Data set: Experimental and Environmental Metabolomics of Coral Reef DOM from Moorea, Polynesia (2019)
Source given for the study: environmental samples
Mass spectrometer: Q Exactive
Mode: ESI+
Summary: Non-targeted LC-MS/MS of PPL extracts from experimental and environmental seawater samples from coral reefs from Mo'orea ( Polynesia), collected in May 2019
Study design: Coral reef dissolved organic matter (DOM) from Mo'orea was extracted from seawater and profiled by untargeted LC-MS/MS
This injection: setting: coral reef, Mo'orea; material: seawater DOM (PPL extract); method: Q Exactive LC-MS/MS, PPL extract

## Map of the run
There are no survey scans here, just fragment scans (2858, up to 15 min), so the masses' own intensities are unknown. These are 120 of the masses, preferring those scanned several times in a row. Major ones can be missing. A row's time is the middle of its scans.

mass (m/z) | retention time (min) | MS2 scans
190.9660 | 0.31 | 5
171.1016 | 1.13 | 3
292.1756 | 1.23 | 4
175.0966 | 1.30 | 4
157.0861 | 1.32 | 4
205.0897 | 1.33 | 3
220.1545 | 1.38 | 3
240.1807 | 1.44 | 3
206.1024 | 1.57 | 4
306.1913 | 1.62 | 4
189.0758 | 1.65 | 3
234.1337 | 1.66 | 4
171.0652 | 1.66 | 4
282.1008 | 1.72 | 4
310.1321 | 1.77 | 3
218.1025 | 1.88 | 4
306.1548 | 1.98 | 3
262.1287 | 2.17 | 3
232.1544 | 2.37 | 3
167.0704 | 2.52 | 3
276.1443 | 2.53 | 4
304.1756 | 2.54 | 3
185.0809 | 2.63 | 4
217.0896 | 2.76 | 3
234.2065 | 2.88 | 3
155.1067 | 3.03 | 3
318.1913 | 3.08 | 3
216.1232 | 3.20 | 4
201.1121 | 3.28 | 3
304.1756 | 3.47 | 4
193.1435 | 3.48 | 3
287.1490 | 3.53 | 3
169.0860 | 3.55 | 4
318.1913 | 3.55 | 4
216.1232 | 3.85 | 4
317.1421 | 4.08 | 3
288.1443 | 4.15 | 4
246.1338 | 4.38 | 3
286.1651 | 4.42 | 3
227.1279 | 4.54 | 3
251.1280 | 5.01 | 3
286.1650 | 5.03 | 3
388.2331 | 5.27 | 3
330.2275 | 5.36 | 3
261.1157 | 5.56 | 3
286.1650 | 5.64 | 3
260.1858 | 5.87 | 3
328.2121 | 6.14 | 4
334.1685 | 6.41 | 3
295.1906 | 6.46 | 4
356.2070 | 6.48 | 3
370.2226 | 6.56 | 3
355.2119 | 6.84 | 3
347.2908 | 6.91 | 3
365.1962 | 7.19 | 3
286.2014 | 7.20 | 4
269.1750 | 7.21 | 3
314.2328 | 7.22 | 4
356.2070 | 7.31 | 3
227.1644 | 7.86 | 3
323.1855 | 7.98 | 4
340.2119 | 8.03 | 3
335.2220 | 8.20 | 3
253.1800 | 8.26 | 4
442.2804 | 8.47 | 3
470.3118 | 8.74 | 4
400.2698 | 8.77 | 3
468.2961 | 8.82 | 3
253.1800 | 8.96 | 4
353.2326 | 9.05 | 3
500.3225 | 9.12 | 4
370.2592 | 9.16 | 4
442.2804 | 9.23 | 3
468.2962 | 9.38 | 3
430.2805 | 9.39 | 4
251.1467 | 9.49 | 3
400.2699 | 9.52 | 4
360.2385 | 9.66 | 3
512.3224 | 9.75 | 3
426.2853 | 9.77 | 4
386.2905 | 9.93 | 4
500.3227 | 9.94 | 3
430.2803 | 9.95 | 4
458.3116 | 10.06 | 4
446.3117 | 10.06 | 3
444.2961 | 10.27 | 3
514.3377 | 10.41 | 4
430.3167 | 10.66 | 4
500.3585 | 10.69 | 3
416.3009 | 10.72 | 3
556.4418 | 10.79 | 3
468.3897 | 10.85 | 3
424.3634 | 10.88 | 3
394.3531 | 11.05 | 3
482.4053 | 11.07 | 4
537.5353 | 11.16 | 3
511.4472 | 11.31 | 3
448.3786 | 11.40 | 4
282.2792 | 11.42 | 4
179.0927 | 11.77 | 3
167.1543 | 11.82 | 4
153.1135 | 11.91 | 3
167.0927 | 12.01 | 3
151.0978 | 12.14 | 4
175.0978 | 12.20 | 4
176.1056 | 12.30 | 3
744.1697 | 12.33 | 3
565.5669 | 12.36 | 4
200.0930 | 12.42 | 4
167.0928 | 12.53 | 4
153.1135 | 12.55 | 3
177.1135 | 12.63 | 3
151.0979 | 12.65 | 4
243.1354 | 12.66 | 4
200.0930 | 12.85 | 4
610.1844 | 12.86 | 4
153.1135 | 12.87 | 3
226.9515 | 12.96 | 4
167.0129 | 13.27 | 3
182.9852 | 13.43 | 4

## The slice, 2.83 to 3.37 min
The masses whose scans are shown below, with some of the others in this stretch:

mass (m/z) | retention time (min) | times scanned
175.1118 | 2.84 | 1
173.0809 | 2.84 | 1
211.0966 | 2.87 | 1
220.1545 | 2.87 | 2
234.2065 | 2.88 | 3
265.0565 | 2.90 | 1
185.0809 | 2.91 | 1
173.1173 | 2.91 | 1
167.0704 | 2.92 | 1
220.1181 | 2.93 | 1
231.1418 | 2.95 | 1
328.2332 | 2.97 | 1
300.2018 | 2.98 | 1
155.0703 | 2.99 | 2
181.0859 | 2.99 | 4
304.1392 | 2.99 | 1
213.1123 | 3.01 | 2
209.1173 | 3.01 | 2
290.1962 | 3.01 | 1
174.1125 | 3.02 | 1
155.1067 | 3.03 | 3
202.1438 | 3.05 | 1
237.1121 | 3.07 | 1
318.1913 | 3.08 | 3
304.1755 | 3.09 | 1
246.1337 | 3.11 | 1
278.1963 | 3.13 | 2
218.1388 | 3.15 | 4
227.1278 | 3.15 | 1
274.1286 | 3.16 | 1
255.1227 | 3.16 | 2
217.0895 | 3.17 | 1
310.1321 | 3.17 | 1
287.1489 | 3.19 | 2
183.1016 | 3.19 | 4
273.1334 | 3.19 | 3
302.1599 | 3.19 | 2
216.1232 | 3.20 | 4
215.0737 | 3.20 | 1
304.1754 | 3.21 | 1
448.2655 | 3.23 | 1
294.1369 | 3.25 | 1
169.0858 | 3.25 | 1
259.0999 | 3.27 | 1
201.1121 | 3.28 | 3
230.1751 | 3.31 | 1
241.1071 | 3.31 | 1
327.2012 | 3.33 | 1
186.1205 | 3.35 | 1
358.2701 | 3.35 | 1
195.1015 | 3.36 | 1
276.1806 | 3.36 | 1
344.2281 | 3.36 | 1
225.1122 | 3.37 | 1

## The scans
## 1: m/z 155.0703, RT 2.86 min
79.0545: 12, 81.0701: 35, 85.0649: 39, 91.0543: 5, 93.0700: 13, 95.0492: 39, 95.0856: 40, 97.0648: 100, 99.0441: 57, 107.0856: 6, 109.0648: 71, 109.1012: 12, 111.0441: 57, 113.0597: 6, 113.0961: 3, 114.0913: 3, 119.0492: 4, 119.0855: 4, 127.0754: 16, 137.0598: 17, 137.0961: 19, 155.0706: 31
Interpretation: Ion formula C8H11O3+; adduct and structure open. May be an in-source fragment.
Assigned peaks: 155.0706 = C8H11O3+ (precursor); 137.0598 = C8H9O2+ (loss of H2O); 127.0754 = C7H11O2+ (loss of CO); 113.0597 = C6H9O2+ (loss of C2H2O); 111.0441 = C6H7O2+ (loss of C2H4O); 109.0648 = C7H9O+ (loss of CH2O2); 99.0441 = C5H7O2+ (loss of C3H4O); 97.0648 = C6H9O+ (loss of C2H2O2); 95.0492 = C6H7O+ (loss of C2H4O2); 93.0700 = C7H9+ (loss of CH2O3); 91.0543 = C7H7+ (loss of CH2O2 + H2O); 85.0649 = C5H9O+ (loss of C3H2O2); 81.0701 = C6H9+ (loss of C2H2O3); 79.0545 = C6H7+ (loss of C2H4O3)

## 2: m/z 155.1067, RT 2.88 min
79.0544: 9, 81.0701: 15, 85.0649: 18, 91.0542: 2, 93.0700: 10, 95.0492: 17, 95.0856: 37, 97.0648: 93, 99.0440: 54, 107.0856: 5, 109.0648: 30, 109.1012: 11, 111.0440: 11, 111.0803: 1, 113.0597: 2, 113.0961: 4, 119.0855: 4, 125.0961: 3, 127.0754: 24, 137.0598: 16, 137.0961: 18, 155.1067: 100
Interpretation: Ion formula C9H15O2+; adduct and structure open.
Assigned peaks: 155.1067 = C9H15O2+ (precursor); 137.0961 = C9H13O+ (loss of H2O); 127.0754 = C7H11O2+ (loss of C2H4); 111.0440 = C6H7O2+ (loss of C3H8); 109.1012 = C8H13+ (loss of CH2O2); 109.0648 = C7H9O+ (loss of C2H6O); 107.0856 = C8H11+ (loss of CH4O2); 99.0440 = C5H7O2+ (loss of C4H8); 97.0648 = C6H9O+ (loss of C3H6O); 95.0856 = C7H11+ (loss of C2H4O2); 95.0492 = C6H7O+ (loss of C3H8O); 93.0700 = C7H9+ (loss of C2H6O2); 85.0649 = C5H9O+ (loss of C4H6O); 81.0701 = C6H9+ (loss of C3H6O2); 79.0544 = C6H7+ (loss of C3H8O2)

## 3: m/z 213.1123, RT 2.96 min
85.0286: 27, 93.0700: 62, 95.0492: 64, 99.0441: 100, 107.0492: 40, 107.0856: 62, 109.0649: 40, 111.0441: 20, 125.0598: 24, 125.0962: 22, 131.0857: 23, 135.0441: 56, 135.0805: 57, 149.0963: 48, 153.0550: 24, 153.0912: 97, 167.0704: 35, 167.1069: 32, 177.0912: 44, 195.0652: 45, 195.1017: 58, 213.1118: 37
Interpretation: Ion formula C11H17O4+; adduct and structure open.
Assigned peaks: 213.1118 = C11H17O4+ (precursor); 195.1017 = C11H15O3+ (loss of H2O); 177.0912 = C11H13O2+ (loss of 2 H2O); 167.1069 = C10H15O2+ (loss of CH2O2); 167.0704 = C9H11O3+ (loss of C2H6O); 153.0550 = C8H9O3+ (loss of C3H8O); 135.0441 = C8H7O2+; 131.0857 = C10H11+; 125.0962 = C8H13O+ (loss of C3H4O3); 111.0441 = C6H7O2+ (loss of C5H10O2); 109.0649 = C7H9O+ (loss of C4H8O3); 107.0856 = C8H11+ (loss of C3H6O4); 107.0492 = C7H7O+ (loss of C4H10O3); 99.0441 = C5H7O2+ (loss of C6H10O2); 95.0492 = C6H7O+ (loss of C5H10O3); 93.0700 = C7H9+ (loss of C4H8O4); 85.0286 = C4H5O2+ (loss of C7H12O2)

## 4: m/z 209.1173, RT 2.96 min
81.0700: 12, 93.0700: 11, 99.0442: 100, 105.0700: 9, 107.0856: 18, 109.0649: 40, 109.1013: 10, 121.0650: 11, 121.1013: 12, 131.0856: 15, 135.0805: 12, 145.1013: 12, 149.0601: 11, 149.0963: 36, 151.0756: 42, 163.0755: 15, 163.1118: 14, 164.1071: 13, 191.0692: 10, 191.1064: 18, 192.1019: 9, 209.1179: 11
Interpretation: Ion formula C12H17O3+; adduct and structure open.
Assigned peaks: 209.1179 = C12H17O3+ (precursor); 191.1064 = C12H15O2+ (loss of H2O); 163.1118 = C11H15O+ (loss of CH2O2); 163.0755 = C10H11O2+ (loss of C2H6O); 151.0756 = C9H11O2+ (loss of C3H6O); 149.0601 = C9H9O2+ (loss of C3H8O); 145.1013 = C11H13+ (loss of CH2O2 + H2O); 131.0856 = C10H11+ (loss of C2H6O3); 121.0650 = C8H9O+ (loss of C4H8O2); 109.1013 = C8H13+ (loss of C4H4O3); 109.0649 = C7H9O+ (loss of C5H8O2); 107.0856 = C8H11+ (loss of C4H6O3); 105.0700 = C8H9+ (loss of C4H8O3); 99.0442 = C5H7O2+ (loss of C7H10O); 93.0700 = C7H9+ (loss of C5H8O3); 81.0700 = C6H9+ (loss of C6H8O3)

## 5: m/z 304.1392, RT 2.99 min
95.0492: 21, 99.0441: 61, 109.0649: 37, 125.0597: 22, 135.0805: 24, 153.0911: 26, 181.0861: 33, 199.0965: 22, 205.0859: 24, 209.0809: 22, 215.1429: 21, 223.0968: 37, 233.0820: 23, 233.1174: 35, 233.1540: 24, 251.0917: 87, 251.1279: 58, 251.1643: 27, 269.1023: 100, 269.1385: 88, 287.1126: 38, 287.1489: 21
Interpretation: C13H22NO7+; most likely C13H18O7 as [M+NH4]+. No structure assigned.
Assigned peaks: 287.1126 = C13H19O7+ (loss of NH3); 269.1023 = C13H17O6+ (loss of H2O + NH3); 251.0917 = C13H15O5+ (loss of 2 H2O + NH3); 233.0820 = C13H13O4+; 223.0968 = C12H15O4+; 209.0809 = C11H13O4+; 205.0859 = C12H13O3+; 199.0965 = C10H15O4+ (loss of C3H7NO3); 181.0861 = C10H13O3+ (loss of C3H9NO4); 109.0649 = C7H9O+ (loss of C6H13NO6); 99.0441 = C5H7O2+; 95.0492 = C6H7O+

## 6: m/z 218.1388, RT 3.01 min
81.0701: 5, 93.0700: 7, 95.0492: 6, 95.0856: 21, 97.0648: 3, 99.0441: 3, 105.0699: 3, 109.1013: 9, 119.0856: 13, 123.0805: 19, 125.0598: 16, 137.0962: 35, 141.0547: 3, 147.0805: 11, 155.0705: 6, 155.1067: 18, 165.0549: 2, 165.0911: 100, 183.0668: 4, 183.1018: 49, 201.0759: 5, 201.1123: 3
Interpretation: Ion formula C10H20NO4+; adduct and structure open.
Assigned peaks: 183.1018 = C10H15O3+ (loss of H2O + NH3); 155.1067 = C9H15O2+ (loss of CH5NO2); 155.0705 = C8H11O3+; 147.0805 = C10H11O+; 137.0962 = C9H13O+; 119.0856 = C9H11+; 109.1013 = C8H13+ (loss of C2H7NO4); 95.0856 = C7H11+ (loss of C3H9NO4); 95.0492 = C6H7O+; 93.0700 = C7H9+; 81.0701 = C6H9+ (loss of C4H11NO4)

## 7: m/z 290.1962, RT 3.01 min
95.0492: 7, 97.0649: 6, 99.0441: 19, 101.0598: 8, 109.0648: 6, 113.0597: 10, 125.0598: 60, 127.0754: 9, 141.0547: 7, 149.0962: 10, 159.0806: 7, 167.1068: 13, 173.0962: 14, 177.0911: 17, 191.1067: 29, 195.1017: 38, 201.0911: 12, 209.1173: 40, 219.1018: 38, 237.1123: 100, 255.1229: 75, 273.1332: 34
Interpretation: Fragments with one fitting formula: 127.0754 C7H11O2+, 113.0597 C6H9O2+, 101.0598 C5H9O2+, 99.0441 C5H7O2+, 97.0649 C6H9O+.

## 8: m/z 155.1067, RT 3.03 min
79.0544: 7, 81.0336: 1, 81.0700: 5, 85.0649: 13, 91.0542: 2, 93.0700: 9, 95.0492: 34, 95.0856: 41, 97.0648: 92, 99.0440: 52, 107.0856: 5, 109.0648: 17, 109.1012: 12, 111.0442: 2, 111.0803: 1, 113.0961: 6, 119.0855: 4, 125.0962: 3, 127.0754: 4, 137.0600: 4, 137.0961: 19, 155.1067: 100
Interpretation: Ion formula C9H15O2+; adduct and structure open.
Assigned peaks: 155.1067 = C9H15O2+ (precursor); 137.0961 = C9H13O+ (loss of H2O); 127.0754 = C7H11O2+ (loss of C2H4); 119.0855 = C9H11+ (loss of 2 H2O); 113.0961 = C7H13O+ (loss of C2H2O); 109.1012 = C8H13+ (loss of CH2O2); 109.0648 = C7H9O+ (loss of C2H6O); 107.0856 = C8H11+ (loss of CH4O2); 99.0440 = C5H7O2+ (loss of C4H8); 97.0648 = C6H9O+ (loss of C3H6O); 95.0856 = C7H11+ (loss of C2H4O2); 95.0492 = C6H7O+ (loss of C3H8O); 93.0700 = C7H9+ (loss of C2H6O2); 85.0649 = C5H9O+ (loss of C4H6O); 81.0700 = C6H9+ (loss of C3H6O2); 79.0544 = C6H7+ (loss of C3H8O2)

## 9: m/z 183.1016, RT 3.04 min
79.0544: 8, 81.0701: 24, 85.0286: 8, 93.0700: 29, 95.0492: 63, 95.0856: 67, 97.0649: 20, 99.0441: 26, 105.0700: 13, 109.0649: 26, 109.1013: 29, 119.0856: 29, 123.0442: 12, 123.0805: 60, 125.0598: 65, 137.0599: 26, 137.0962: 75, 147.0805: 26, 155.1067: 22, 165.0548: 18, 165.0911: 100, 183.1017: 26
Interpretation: Ion formula C10H15O3+; adduct and structure open.
Assigned peaks: 183.1017 = C10H15O3+ (precursor); 155.1067 = C9H15O2+ (loss of CO); 147.0805 = C10H11O+ (loss of 2 H2O); 137.0962 = C9H13O+ (loss of CH2O2); 137.0599 = C8H9O2+ (loss of C2H6O); 123.0442 = C7H7O2+ (loss of C3H8O); 119.0856 = C9H11+ (loss of CH2O2 + H2O); 109.1013 = C8H13+ (loss of C2H2O3); 109.0649 = C7H9O+ (loss of C3H6O2); 105.0700 = C8H9+ (loss of C2H6O3); 99.0441 = C5H7O2+ (loss of C5H8O); 97.0649 = C6H9O+ (loss of C4H6O2); 95.0856 = C7H11+ (loss of C3H4O3); 95.0492 = C6H7O+ (loss of C4H8O2); 93.0700 = C7H9+ (loss of C3H6O3); 85.0286 = C4H5O2+ (loss of C6H10O); 81.0701 = C6H9+ (loss of C4H6O3); 79.0544 = C6H7+ (loss of C4H8O3)

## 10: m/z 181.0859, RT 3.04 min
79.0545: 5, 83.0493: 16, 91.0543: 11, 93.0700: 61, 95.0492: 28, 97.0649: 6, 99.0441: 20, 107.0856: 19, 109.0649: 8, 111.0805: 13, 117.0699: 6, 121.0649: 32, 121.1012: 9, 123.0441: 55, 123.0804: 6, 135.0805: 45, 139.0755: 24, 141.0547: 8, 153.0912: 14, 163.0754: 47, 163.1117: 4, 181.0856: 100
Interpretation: Ion formula C10H13O3+; adduct and structure open.
Assigned peaks: 181.0856 = C10H13O3+ (precursor); 163.0754 = C10H11O2+ (loss of H2O); 141.0547 = C7H9O3+ (loss of C3H4); 123.0441 = C7H7O2+ (loss of C3H6O); 121.0649 = C8H9O+ (loss of C2H4O2); 117.0699 = C9H9+ (loss of CH2O2 + H2O); 111.0805 = C7H11O+ (loss of C3H2O2); 109.0649 = C7H9O+ (loss of C3H4O2); 107.0856 = C8H11+ (loss of C2H2O3); 99.0441 = C5H7O2+ (loss of C5H6O); 97.0649 = C6H9O+ (loss of C4H4O2); 95.0492 = C6H7O+ (loss of C4H6O2); 93.0700 = C7H9+ (loss of C3H4O3); 91.0543 = C7H7+ (loss of C3H6O3); 83.0493 = C5H7O+ (loss of C5H6O2); 79.0545 = C6H7+ (loss of C4H6O3)

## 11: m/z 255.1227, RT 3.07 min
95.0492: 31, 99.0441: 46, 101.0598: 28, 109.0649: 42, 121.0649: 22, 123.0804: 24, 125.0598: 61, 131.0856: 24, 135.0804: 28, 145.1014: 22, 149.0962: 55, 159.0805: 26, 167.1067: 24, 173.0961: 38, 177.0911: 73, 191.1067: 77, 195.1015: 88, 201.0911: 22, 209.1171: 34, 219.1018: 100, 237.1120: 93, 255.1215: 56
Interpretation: Ion formula C13H19O5+; adduct and structure open.
Assigned peaks: 255.1215 = C13H19O5+ (precursor); 237.1120 = C13H17O4+ (loss of H2O); 219.1018 = C13H15O3+ (loss of 2 H2O); 209.1171 = C12H17O3+ (loss of CH2O2); 201.0911 = C13H13O2+ (loss of 3 H2O); 195.1015 = C11H15O3+ (loss of C2H4O2); 191.1067 = C12H15O2+ (loss of CH2O2 + H2O); 177.0911 = C11H13O2+ (loss of C2H6O3); 173.0961 = C12H13O+; 167.1067 = C10H15O2+ (loss of C3H4O3); 159.0805 = C11H11O+; 145.1014 = C11H13+ (loss of C2H6O5); 131.0856 = C10H11+ (loss of C3H8O5); 121.0649 = C8H9O+ (loss of C5H10O4); 109.0649 = C7H9O+ (loss of C6H10O4); 101.0598 = C5H9O2+ (loss of C8H10O3); 99.0441 = C5H7O2+ (loss of C8H12O3); 95.0492 = C6H7O+ (loss of C7H12O4)

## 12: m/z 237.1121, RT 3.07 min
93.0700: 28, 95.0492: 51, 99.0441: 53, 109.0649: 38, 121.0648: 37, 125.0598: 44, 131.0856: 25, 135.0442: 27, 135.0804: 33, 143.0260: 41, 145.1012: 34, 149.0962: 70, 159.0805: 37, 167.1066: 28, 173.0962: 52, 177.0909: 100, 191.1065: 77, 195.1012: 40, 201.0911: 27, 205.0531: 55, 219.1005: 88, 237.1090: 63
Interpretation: Losses from the precursor: H2O to 219.1005, CH2O2 to 191.1065, C2H4O2 to 177.0909, CH2O2 + H2O to 173.0962. Fragments with one fitting formula: 145.1012 C11H13+, 131.0856 C10H11+, 121.0648 C8H9O+, 109.0649 C7H9O+, 99.0441 C5H7O2+, 95.0492 C6H7O+, 93.0700 C7H9+.

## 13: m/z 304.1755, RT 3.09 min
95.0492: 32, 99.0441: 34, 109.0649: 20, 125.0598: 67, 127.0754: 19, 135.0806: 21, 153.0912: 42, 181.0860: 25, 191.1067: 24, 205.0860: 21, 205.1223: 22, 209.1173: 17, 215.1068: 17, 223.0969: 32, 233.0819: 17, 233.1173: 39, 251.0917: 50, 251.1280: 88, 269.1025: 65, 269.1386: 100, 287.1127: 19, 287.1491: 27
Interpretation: C14H26NO6+; most likely C14H22O6 as [M+NH4]+. No structure assigned.
Assigned peaks: 287.1491 = C14H23O6+ (loss of NH3); 269.1386 = C14H21O5+ (loss of H2O + NH3); 251.1280 = C14H19O4+ (loss of 2 H2O + NH3); 233.1173 = C14H17O3+; 223.0969 = C12H15O4+; 215.1068 = C14H15O2+; 209.1173 = C12H17O3+; 205.1223 = C13H17O2+; 205.0860 = C12H13O3+; 191.1067 = C12H15O2+; 127.0754 = C7H11O2+ (loss of C7H15NO4); 109.0649 = C7H9O+ (loss of C7H17NO5); 99.0441 = C5H7O2+; 95.0492 = C6H7O+

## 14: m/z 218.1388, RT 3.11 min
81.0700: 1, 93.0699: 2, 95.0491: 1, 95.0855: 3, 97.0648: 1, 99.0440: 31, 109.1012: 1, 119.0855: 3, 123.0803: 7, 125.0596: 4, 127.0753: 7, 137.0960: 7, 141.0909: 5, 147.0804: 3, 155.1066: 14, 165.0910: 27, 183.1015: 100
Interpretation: C10H20NO4+; most likely C10H16O4 as [M+NH4]+. No structure assigned.
Assigned peaks: 183.1015 = C10H15O3+ (loss of H2O + NH3); 155.1066 = C9H15O2+ (loss of CH5NO2); 141.0909 = C8H13O2+ (loss of C2H7NO2); 137.0960 = C9H13O+; 127.0753 = C7H11O2+ (loss of C3H9NO2); 99.0440 = C5H7O2+ (loss of C5H13NO2)
Ranked candidates for C10H16O4 [M+NH4]+: 6,9-dioxo-decanoic acid, CC(=O)CCC(=O)CCCCC(=O)O, p=22%; something else, p=78%

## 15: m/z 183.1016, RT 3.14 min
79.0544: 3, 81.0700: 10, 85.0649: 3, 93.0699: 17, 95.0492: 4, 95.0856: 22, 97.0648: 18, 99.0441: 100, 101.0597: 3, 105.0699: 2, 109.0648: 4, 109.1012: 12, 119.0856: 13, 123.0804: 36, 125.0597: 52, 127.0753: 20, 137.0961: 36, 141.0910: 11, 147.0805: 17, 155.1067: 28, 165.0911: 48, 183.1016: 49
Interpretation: Ion formula C10H15O3+; adduct and structure open.
Assigned peaks: 183.1016 = C10H15O3+ (precursor); 155.1067 = C9H15O2+ (loss of CO); 147.0805 = C10H11O+ (loss of 2 H2O); 141.0910 = C8H13O2+ (loss of C2H2O); 137.0961 = C9H13O+ (loss of CH2O2); 127.0753 = C7H11O2+ (loss of C3H4O); 119.0856 = C9H11+ (loss of CH2O2 + H2O); 109.1012 = C8H13+ (loss of C2H2O3); 109.0648 = C7H9O+ (loss of C3H6O2); 99.0441 = C5H7O2+ (loss of C5H8O); 97.0648 = C6H9O+ (loss of C4H6O2); 95.0856 = C7H11+ (loss of C3H4O3); 95.0492 = C6H7O+ (loss of C4H8O2); 93.0699 = C7H9+ (loss of C3H6O3); 81.0700 = C6H9+ (loss of C4H6O3)

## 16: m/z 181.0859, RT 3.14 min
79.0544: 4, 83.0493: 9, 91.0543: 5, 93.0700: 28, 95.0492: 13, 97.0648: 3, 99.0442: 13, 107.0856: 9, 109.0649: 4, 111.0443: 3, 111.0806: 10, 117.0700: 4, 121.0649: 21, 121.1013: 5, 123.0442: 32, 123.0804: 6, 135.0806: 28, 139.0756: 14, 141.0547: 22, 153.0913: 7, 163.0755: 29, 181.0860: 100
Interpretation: Ion formula C10H13O3+; adduct and structure open.
Assigned peaks: 181.0860 = C10H13O3+ (precursor); 163.0755 = C10H11O2+ (loss of H2O); 141.0547 = C7H9O3+ (loss of C3H4); 123.0442 = C7H7O2+ (loss of C3H6O); 121.0649 = C8H9O+ (loss of C2H4O2); 117.0700 = C9H9+ (loss of CH2O2 + H2O); 111.0806 = C7H11O+ (loss of C3H2O2); 111.0443 = C6H7O2+ (loss of C4H6O); 109.0649 = C7H9O+ (loss of C3H4O2); 107.0856 = C8H11+ (loss of C2H2O3); 99.0442 = C5H7O2+ (loss of C5H6O); 97.0648 = C6H9O+ (loss of C4H4O2); 95.0492 = C6H7O+ (loss of C4H6O2); 93.0700 = C7H9+ (loss of C3H4O3); 91.0543 = C7H7+ (loss of C3H6O3); 83.0493 = C5H7O+ (loss of C5H6O2); 79.0544 = C6H7+ (loss of C4H6O3)

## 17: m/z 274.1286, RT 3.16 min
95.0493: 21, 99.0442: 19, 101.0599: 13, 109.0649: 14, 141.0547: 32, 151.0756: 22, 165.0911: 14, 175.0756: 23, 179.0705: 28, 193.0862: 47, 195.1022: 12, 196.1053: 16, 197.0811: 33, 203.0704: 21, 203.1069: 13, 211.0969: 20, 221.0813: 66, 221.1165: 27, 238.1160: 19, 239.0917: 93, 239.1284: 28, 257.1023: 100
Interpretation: C12H20NO6+; most likely C12H16O6 as [M+NH4]+. No structure assigned.
Assigned peaks: 257.1023 = C12H17O6+ (loss of NH3); 239.0917 = C12H15O5+ (loss of H2O + NH3); 221.0813 = C12H13O4+ (loss of 2 H2O + NH3); 211.0969 = C11H15O4+ (loss of CH5NO2); 203.0704 = C12H11O3+; 197.0811 = C10H13O4+ (loss of C2H7NO2); 195.1022 = C11H15O3+ (loss of CH5NO3); 193.0862 = C11H13O3+; 179.0705 = C10H11O3+; 175.0756 = C11H11O2+; 151.0756 = C9H11O2+ (loss of C3H9NO4); 141.0547 = C7H9O3+ (loss of C5H11NO3); 109.0649 = C7H9O+ (loss of C5H11NO5); 101.0599 = C5H9O2+ (loss of C7H11NO4); 99.0442 = C5H7O2+ (loss of C7H13NO4); 95.0493 = C6H7O+ (loss of C6H13NO5)

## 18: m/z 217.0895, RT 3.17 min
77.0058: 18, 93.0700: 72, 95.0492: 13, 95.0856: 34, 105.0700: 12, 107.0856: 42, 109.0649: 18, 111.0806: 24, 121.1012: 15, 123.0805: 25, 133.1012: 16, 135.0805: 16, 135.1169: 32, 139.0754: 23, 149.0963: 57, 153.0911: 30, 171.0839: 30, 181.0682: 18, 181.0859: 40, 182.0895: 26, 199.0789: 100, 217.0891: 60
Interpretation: Best ion formula, uncertain: C10H17O3S+.
Assigned peaks: 217.0891 = C10H17O3S+ (precursor); 199.0789 = C10H15O2S+ (loss of H2O); 181.0859 = C10H13O3+; 181.0682 = C10H13OS+ (loss of 2 H2O); 171.0839 = C9H15OS+ (loss of CH2O2); 135.1169 = C10H15+ (loss of H2O3S); 111.0806 = C7H11O+ (loss of C3H6O2S); 109.0649 = C7H9O+ (loss of C3H8O2S); 107.0856 = C8H11+ (loss of C2H6O3S); 105.0700 = C8H9+; 95.0856 = C7H11+ (loss of C3H6O3S); 95.0492 = C6H7O+ (loss of C4H10O2S); 93.0700 = C7H9+ (loss of C3H8O3S); 77.0058 = C2H5OS+ (loss of C8H12O2)

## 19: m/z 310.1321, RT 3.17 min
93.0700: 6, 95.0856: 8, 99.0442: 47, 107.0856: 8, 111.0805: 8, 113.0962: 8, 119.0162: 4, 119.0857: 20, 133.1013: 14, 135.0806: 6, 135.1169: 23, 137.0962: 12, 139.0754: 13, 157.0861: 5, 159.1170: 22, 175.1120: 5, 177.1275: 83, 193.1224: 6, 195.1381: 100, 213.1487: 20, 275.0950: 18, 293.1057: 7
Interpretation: Losses from the precursor: H2O + NH3 to 275.0950. Fragments with one fitting formula: 159.1170 C12H15+, 137.0962 C9H13O+, 135.1169 C10H15+, 119.0857 C9H11+, 113.0962 C7H13O+, 111.0805 C7H11O+, 107.0856 C8H11+, 99.0442 C5H7O2+, 95.0856 C7H11+, 93.0700 C7H9+. Tentative formulas, best first: C15H21ClN3O2+, score 0.26.

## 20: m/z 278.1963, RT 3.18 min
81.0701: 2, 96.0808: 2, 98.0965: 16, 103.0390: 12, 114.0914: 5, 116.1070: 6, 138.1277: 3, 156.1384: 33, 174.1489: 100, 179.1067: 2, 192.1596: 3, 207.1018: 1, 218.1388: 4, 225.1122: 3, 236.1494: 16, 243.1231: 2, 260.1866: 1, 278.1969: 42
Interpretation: Ion formula C13H28NO5+; adduct and structure open.
Assigned peaks: 278.1969 = C13H28NO5+ (precursor); 236.1494 = C10H22NO5+ (loss of C3H6); 218.1388 = C10H20NO4+ (loss of C3H8O); 174.1489 = C9H20NO2+ (loss of C4H8O3); 156.1384 = C9H18NO+ (loss of C4H10O4); 116.1070 = C6H14NO+ (loss of C7H14O4); 114.0914 = C6H12NO+ (loss of C7H16O4); 103.0390 = C4H7O3+ (loss of C9H21NO2); 98.0965 = C6H12N+ (loss of C7H16O5)

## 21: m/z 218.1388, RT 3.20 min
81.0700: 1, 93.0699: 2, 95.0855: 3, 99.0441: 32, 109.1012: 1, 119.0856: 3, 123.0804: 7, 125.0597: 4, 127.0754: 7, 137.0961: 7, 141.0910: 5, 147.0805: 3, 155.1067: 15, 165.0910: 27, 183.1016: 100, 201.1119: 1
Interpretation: C10H20NO4+; most likely C10H16O4 as [M+NH4]+. No structure assigned.
Assigned peaks: 183.1016 = C10H15O3+ (loss of H2O + NH3); 155.1067 = C9H15O2+ (loss of CH5NO2); 141.0910 = C8H13O2+ (loss of C2H7NO2); 137.0961 = C9H13O+; 127.0754 = C7H11O2+ (loss of C3H9NO2); 99.0441 = C5H7O2+ (loss of C5H13NO2)
Ranked candidates for C10H16O4 [M+NH4]+: 6,9-dioxo-decanoic acid, CC(=O)CCC(=O)CCCCC(=O)O, p=22%; something else, p=78%

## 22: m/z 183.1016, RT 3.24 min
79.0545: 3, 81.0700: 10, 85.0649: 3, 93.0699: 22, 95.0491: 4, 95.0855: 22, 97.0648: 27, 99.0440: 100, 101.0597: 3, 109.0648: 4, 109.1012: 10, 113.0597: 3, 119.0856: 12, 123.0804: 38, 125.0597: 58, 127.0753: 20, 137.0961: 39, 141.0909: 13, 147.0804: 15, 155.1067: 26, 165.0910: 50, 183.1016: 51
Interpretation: Ion formula C10H15O3+; adduct and structure open.
Assigned peaks: 183.1016 = C10H15O3+ (precursor); 155.1067 = C9H15O2+ (loss of CO); 147.0804 = C10H11O+ (loss of 2 H2O); 141.0909 = C8H13O2+ (loss of C2H2O); 137.0961 = C9H13O+ (loss of CH2O2); 127.0753 = C7H11O2+ (loss of C3H4O); 119.0856 = C9H11+ (loss of CH2O2 + H2O); 109.1012 = C8H13+ (loss of C2H2O3); 109.0648 = C7H9O+ (loss of C3H6O2); 99.0440 = C5H7O2+ (loss of C5H8O); 97.0648 = C6H9O+ (loss of C4H6O2); 95.0855 = C7H11+ (loss of C3H4O3); 95.0491 = C6H7O+ (loss of C4H8O2); 93.0699 = C7H9+ (loss of C3H6O3); 81.0700 = C6H9+ (loss of C4H6O3)

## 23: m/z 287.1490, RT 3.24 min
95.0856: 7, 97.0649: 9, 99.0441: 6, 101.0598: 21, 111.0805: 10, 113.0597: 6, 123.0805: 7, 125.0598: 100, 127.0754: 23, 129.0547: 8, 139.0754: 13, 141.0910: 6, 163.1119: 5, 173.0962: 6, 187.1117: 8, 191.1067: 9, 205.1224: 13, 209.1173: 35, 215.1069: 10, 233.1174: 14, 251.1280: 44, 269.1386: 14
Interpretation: Ion formula C14H23O6+; adduct and structure open.
Assigned peaks: 269.1386 = C14H21O5+ (loss of H2O); 251.1280 = C14H19O4+ (loss of 2 H2O); 233.1174 = C14H17O3+ (loss of 3 H2O); 215.1069 = C14H15O2+; 209.1173 = C12H17O3+ (loss of C2H6O3); 205.1224 = C13H17O2+; 191.1067 = C12H15O2+; 187.1117 = C13H15O+; 173.0962 = C12H13O+; 163.1119 = C11H15O+ (loss of C3H8O5); 141.0910 = C8H13O2+ (loss of C6H10O4); 129.0547 = C6H9O3+ (loss of C8H14O3); 127.0754 = C7H11O2+ (loss of C7H12O4); 113.0597 = C6H9O2+ (loss of C8H14O4); 111.0805 = C7H11O+ (loss of C7H12O5); 101.0598 = C5H9O2+ (loss of C9H14O4); 99.0441 = C5H7O2+ (loss of C9H16O4); 97.0649 = C6H9O+ (loss of C8H14O5); 95.0856 = C7H11+ (loss of C7H12O6)

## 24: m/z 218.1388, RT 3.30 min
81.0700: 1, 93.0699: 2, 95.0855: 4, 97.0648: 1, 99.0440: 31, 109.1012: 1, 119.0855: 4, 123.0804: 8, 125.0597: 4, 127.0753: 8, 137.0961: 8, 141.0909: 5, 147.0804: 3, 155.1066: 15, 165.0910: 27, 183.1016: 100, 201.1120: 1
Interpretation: C10H20NO4+; most likely C10H16O4 as [M+NH4]+. No structure assigned.
Assigned peaks: 183.1016 = C10H15O3+ (loss of H2O + NH3); 155.1066 = C9H15O2+ (loss of CH5NO2); 141.0909 = C8H13O2+ (loss of C2H7NO2); 137.0961 = C9H13O+; 127.0753 = C7H11O2+ (loss of C3H9NO2); 99.0440 = C5H7O2+ (loss of C5H13NO2)
Ranked candidates for C10H16O4 [M+NH4]+: 6,9-dioxo-decanoic acid, CC(=O)CCC(=O)CCCCC(=O)O, p=22%; something else, p=78%

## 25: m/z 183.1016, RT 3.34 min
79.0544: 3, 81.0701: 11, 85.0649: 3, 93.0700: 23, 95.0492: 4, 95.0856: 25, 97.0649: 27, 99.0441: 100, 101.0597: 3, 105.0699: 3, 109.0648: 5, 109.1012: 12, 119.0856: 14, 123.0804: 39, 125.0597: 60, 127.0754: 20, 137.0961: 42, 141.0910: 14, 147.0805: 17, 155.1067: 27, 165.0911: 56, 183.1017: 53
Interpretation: Ion formula C10H15O3+; adduct and structure open.
Assigned peaks: 183.1017 = C10H15O3+ (precursor); 155.1067 = C9H15O2+ (loss of CO); 147.0805 = C10H11O+ (loss of 2 H2O); 141.0910 = C8H13O2+ (loss of C2H2O); 137.0961 = C9H13O+ (loss of CH2O2); 127.0754 = C7H11O2+ (loss of C3H4O); 119.0856 = C9H11+ (loss of CH2O2 + H2O); 109.1012 = C8H13+ (loss of C2H2O3); 109.0648 = C7H9O+ (loss of C3H6O2); 99.0441 = C5H7O2+ (loss of C5H8O); 97.0649 = C6H9O+ (loss of C4H6O2); 95.0856 = C7H11+ (loss of C3H4O3); 95.0492 = C6H7O+ (loss of C4H8O2); 93.0700 = C7H9+ (loss of C3H6O3); 81.0701 = C6H9+ (loss of C4H6O3)

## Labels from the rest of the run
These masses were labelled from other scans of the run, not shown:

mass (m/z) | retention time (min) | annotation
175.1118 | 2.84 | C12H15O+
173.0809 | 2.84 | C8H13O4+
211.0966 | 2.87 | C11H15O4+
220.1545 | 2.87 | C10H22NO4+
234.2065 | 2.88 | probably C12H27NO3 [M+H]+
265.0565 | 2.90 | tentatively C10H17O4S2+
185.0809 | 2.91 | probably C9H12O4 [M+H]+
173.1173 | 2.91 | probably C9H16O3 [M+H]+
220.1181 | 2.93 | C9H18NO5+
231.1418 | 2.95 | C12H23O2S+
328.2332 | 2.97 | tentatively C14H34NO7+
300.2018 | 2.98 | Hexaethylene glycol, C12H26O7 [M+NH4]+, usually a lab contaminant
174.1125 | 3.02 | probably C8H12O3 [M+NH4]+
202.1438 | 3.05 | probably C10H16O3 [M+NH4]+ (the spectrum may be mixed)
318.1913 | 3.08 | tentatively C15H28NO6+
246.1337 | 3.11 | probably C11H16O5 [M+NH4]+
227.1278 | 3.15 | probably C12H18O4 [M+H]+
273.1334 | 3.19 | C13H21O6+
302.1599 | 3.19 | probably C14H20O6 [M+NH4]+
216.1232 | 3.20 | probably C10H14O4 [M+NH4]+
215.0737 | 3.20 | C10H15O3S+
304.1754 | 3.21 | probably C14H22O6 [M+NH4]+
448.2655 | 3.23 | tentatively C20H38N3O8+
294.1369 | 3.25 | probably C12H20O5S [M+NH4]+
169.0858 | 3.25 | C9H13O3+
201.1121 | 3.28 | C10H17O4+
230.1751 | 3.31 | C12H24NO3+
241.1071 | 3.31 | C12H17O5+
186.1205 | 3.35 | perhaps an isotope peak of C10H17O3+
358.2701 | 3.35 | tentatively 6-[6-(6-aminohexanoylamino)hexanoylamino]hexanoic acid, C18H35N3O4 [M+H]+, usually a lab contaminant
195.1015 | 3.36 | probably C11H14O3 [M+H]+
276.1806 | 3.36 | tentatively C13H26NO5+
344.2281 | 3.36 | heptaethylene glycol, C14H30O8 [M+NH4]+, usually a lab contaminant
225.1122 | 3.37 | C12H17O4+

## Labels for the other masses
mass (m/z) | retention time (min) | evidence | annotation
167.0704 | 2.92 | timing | probably [M+H-H2O]+ of the molecule that gives 185.0809 (C9H12O4)
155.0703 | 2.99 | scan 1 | C8H11O3+
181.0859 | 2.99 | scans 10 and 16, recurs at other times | C10H13O3+ (perhaps background, or a peak's tail)
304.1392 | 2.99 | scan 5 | probably C13H18O7 [M+NH4]+
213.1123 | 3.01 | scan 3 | C11H17O4+
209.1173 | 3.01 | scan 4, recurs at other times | C12H17O3+ (perhaps background, or a peak's tail)
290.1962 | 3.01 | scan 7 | unknown
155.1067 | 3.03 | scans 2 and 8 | C9H15O2+
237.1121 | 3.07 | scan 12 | unknown
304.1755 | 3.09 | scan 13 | probably C14H22O6 [M+NH4]+
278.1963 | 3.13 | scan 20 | C13H28NO5+
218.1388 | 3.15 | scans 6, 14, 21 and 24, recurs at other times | probably C10H16O4 [M+NH4]+ (perhaps background, or a peak's tail)
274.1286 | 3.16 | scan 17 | probably C12H16O6 [M+NH4]+
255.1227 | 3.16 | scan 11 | C13H19O5+
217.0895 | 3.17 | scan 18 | tentatively C10H17O3S+
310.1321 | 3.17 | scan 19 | unknown
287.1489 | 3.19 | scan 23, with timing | probably [M+H]+ of the molecule that gives 304.1754 (C14H22O6)
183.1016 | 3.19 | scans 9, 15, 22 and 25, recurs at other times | C10H15O3+ (perhaps background, or a peak's tail)
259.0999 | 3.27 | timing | probably [M+H-H2O]+ of the molecule that gives 294.1369 (C12H20O5S)
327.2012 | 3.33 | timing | probably [M+H]+ of the molecule that gives 344.2281 (heptaethylene glycol), usually a lab contaminant

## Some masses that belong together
- At 2.91 min, 2 masses probably come from one molecule, C9H12O4: 185.0809 [M+H]+ and 167.0704 [M+H-H2O]+.
- At 3.21 min, 2 masses probably come from one molecule, C14H22O6: 304.1754 [M+NH4]+ and 287.1489 [M+H]+.
- At 3.25 min, 2 masses probably come from one molecule, C12H20O5S: 294.1369 [M+NH4]+ and 259.0999 [M+H-H2O]+.
- At 3.36 min, 2 masses probably come from one molecule, heptaethylene glycol (C14H30O8), usually a lab contaminant: 344.2281 [M+NH4]+ and 327.2012 [M+H]+.